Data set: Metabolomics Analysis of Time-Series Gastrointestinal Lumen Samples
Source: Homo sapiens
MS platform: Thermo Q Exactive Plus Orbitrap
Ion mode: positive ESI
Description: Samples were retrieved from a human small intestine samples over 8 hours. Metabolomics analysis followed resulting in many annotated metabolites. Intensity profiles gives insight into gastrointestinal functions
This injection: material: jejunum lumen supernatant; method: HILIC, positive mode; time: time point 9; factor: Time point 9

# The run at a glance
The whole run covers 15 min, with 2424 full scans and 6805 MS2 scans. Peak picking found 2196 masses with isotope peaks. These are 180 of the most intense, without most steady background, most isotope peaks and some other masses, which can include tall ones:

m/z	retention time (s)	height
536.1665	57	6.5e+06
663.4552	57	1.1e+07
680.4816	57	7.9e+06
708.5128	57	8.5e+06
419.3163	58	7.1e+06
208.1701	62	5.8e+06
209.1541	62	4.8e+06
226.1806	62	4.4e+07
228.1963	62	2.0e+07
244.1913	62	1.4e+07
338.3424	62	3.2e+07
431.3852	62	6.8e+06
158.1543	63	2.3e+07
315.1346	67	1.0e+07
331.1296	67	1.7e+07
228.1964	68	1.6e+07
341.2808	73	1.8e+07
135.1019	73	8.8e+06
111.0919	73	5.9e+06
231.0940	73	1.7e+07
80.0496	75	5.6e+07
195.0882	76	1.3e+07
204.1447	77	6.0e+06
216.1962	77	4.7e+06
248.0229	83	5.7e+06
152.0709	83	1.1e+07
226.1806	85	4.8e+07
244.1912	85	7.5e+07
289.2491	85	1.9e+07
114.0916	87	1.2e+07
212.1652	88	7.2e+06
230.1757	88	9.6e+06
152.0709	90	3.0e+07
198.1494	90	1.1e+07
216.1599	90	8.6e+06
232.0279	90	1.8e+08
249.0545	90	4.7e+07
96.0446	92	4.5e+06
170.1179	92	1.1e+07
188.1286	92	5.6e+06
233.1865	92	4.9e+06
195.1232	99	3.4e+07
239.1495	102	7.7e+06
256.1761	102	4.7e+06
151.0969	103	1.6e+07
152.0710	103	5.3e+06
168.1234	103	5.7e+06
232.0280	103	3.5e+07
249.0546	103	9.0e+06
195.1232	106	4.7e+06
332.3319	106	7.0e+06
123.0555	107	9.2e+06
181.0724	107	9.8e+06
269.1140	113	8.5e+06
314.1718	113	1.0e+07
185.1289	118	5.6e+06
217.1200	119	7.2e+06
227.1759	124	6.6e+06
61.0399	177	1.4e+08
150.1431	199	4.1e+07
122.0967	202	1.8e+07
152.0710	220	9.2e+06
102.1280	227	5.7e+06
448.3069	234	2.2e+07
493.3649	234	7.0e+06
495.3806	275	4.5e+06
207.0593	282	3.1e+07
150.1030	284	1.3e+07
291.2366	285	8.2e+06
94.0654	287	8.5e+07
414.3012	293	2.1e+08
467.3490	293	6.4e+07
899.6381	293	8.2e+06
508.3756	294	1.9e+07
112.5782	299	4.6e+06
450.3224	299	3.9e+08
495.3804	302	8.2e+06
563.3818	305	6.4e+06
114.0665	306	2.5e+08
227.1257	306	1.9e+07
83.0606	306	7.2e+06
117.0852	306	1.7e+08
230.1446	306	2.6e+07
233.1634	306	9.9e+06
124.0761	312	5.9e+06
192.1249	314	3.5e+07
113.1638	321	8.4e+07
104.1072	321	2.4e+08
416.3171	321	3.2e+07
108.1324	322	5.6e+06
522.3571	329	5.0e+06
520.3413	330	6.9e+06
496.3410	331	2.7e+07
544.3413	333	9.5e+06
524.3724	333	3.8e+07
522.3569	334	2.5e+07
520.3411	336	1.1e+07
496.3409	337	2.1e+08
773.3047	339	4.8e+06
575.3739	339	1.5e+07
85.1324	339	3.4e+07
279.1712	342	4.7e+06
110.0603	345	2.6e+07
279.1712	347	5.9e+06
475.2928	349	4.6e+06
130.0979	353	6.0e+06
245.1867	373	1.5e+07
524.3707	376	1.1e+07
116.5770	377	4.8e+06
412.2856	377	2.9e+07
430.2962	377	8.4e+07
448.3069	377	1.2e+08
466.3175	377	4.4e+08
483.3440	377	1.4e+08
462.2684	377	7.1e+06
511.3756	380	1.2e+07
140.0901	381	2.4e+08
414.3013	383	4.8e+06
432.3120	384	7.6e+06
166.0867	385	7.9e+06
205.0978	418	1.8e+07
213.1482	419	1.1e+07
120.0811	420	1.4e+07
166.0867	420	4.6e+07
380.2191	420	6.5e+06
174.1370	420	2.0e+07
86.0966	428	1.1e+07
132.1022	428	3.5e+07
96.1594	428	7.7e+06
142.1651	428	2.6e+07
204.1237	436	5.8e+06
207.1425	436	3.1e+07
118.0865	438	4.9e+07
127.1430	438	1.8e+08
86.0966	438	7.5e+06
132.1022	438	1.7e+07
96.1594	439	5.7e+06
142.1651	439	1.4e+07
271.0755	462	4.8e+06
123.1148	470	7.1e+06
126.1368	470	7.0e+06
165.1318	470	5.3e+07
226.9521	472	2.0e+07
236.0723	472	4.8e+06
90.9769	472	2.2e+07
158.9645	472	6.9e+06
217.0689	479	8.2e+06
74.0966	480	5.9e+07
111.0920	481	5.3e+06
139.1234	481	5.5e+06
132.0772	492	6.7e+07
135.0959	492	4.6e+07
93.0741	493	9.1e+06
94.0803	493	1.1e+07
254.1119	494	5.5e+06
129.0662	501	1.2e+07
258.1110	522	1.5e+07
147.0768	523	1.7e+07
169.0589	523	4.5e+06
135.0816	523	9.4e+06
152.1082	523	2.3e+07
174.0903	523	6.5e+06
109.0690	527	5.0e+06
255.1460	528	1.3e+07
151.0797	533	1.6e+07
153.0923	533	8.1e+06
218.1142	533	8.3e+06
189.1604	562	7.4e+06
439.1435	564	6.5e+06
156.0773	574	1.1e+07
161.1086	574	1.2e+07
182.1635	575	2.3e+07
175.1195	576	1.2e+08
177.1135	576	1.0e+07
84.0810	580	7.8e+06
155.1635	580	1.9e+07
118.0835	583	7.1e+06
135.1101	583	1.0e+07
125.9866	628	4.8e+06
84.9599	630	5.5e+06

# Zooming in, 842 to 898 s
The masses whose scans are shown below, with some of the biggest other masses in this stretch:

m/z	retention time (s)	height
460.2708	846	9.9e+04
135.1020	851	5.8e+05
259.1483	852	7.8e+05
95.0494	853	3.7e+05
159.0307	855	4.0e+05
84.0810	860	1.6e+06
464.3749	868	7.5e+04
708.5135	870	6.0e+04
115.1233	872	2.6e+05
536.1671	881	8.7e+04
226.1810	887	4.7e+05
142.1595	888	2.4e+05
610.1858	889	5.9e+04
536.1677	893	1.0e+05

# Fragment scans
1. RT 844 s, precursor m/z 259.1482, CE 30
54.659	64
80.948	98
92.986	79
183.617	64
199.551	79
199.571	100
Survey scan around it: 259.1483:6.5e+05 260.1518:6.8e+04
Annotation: Likely inorganic or metal-containing ion. A better scan would help confirm this.

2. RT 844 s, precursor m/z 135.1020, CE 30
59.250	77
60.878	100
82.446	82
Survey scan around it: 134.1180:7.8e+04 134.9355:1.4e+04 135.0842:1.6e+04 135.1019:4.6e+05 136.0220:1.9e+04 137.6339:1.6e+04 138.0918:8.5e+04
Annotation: Composition C6H15O3+; not identified further. A better scan would help confirm this. Some main peaks are unassigned, so the spectrum may be mixed.

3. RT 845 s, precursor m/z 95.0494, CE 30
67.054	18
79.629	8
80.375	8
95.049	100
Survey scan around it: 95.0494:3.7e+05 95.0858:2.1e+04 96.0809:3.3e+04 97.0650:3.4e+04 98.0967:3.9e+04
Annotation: Tentatively Phenol, Oc1ccccc1 (C6H6O, [M+H]+). A better scan would help confirm this.
Candidates for C6H6O [M+H]+, with the chance of each: Phenol, Oc1ccccc1 0.64 | bicyclo[2.2.0]hex-5-en-2-one, O=C1CC2C=CC12 0.03 | something else 0.33
Assigned peaks: 95.049 C6H7O+ precursor | 67.054 C5H7+ (loss of CO)

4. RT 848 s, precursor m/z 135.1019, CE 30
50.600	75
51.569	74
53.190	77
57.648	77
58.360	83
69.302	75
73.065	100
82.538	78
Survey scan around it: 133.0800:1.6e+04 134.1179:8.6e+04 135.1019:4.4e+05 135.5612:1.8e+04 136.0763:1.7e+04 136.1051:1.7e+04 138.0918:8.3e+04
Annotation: Composition C6H15O3+; not identified further. A better scan would help confirm this. Some main peaks are unassigned, so the spectrum may be mixed.

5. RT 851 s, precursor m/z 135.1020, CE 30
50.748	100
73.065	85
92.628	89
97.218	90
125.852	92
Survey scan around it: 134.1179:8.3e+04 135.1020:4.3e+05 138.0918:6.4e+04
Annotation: Composition C6H15O3+; not identified further. A better scan would help confirm this. Some main peaks are unassigned, so the spectrum may be mixed.

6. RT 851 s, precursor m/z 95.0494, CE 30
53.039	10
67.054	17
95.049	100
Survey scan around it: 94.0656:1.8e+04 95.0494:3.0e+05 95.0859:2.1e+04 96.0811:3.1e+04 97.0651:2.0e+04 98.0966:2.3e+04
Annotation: Likely formula C6H6O ([M+H]+, ion C6H7O+).
Candidates for C6H6O [M+H]+, with the chance of each: Phenol, Oc1ccccc1 0.41 | bicyclo[2.2.0]hex-5-en-2-one, O=C1CC2C=CC12 0.04 | something else 0.55
Assigned peaks: 95.049 C6H7O+ precursor | 67.054 C5H7+ (loss of CO) | 53.039 C4H5+ (loss of C2H2O)

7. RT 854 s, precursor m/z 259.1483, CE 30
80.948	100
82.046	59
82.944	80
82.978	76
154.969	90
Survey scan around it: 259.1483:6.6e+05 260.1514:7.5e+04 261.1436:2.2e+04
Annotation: Likely inorganic or metal-containing ion. A better scan would help confirm this.

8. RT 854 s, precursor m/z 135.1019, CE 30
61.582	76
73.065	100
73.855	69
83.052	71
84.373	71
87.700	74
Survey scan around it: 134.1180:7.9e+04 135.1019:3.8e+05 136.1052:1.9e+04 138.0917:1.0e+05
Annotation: Composition C6H15O3+; not identified further. A better scan would help confirm this. Some main peaks are unassigned, so the spectrum may be mixed.

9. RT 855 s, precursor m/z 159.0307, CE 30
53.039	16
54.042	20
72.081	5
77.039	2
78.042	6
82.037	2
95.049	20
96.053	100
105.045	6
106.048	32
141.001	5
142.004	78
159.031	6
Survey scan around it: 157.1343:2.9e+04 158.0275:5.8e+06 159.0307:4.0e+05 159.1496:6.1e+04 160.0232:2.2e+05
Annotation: Neutral losses: NH3 to 142.004. Low-mass fragments fit 95.049 C6H7O+, 53.039 C4H5+. No formula scored well. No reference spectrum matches.

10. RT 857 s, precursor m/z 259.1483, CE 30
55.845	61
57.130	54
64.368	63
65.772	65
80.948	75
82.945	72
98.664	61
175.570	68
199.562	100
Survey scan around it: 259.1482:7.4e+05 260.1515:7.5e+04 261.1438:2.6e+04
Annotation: Likely inorganic or metal-containing ion. A better scan would help confirm this.

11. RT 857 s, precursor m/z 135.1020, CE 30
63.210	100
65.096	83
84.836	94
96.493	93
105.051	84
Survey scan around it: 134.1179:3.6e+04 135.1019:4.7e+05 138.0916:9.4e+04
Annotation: Composition C6H15O3+; not identified further. A better scan would help confirm this. Some main peaks are unassigned, so the spectrum may be mixed.

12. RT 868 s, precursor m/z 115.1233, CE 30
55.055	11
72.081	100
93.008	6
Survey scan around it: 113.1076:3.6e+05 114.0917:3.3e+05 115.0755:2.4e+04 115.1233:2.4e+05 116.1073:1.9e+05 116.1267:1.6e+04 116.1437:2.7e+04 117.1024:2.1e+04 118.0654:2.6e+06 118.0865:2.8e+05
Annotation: Composition C6H15N2+; not identified further.
Assigned peaks: 72.081 C4H10N+ (loss of C2H5N) | 55.055 C4H7+ (loss of C2H8N2)

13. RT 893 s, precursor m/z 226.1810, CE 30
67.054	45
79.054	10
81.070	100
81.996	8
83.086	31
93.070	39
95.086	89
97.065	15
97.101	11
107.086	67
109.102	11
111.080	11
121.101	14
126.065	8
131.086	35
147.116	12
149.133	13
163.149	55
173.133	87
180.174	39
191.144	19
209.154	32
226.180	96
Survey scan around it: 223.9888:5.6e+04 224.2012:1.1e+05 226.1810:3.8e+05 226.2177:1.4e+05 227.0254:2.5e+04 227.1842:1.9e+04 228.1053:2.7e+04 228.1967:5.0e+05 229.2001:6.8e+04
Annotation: Composition C13H24NO2+; not identified further.
Assigned peaks: 226.180 C13H24NO2+ precursor | 209.154 C13H21O2+ (loss of NH3) | 191.144 C13H19O+ (loss of H2O + NH3) | 180.174 C12H22N+ (loss of CH2O2) | 173.133 C13H17+ (loss of 2 H2O + NH3) | 163.149 C12H19+ (loss of CH5NO2) | 149.133 C11H17+ (loss of C2H7NO2) | 147.116 C11H15+ | 131.086 C10H11+ | 121.101 C9H13+ | 111.080 C7H11O+ | 109.102 C8H13+ | 107.086 C8H11+ | 97.101 C7H13+ | 97.065 C6H9O+ | 95.086 C7H11+ | 93.070 C7H9+ | 83.086 C6H11+ | 81.070 C6H9+ | 79.054 C6H7+ | 67.054 C5H7+

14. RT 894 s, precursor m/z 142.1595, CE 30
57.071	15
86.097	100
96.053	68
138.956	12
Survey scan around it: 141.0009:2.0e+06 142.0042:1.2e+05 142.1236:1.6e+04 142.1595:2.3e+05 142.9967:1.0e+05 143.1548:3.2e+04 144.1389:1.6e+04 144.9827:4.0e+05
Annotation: Composition C9H20N+; not identified further.
Assigned peaks: 86.097 C5H12N+ (loss of C4H8) | 57.071 C4H9+ (loss of C5H11N)

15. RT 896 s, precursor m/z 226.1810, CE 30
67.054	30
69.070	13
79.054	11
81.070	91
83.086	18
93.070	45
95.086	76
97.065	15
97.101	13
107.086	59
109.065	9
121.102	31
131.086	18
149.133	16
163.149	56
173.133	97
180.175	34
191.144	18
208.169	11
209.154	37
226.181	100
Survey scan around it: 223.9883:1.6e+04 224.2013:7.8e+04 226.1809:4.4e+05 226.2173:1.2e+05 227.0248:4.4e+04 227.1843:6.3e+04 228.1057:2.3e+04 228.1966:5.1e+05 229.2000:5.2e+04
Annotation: Composition C13H24NO2+; not identified further.
Assigned peaks: 226.181 C13H24NO2+ precursor | 209.154 C13H21O2+ (loss of NH3) | 208.169 C13H22NO+ (loss of H2O) | 191.144 C13H19O+ (loss of H2O + NH3) | 180.175 C12H22N+ (loss of CH2O2) | 173.133 C13H17+ (loss of 2 H2O + NH3) | 163.149 C12H19+ (loss of CH5NO2) | 149.133 C11H17+ (loss of C2H7NO2) | 131.086 C10H11+ | 121.102 C9H13+ | 109.065 C7H9O+ | 107.086 C8H11+ | 97.101 C7H13+ | 97.065 C6H9O+ | 95.086 C7H11+ | 93.070 C7H9+ | 83.086 C6H11+ | 81.070 C6H9+ | 79.054 C6H7+ | 69.070 C5H9+ | 67.054 C5H7+

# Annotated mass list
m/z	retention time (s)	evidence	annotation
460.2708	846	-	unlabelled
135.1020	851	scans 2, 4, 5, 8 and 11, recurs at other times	probably C6H15O3+ (the spectrum may be mixed) (perhaps background, or a peak's tail)
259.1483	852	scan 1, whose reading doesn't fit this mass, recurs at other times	unlabelled (perhaps background, or a peak's tail)
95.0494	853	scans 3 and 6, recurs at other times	tentatively Phenol, C6H6O [M+H]+ (perhaps background, or a peak's tail)
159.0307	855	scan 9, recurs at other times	unlabelled (perhaps background, or a peak's tail)
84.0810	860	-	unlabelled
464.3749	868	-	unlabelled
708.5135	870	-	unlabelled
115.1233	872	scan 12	C6H15N2+
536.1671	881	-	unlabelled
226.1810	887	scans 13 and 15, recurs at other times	C13H24NO2+ (perhaps background, or a peak's tail)
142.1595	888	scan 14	C9H20N+
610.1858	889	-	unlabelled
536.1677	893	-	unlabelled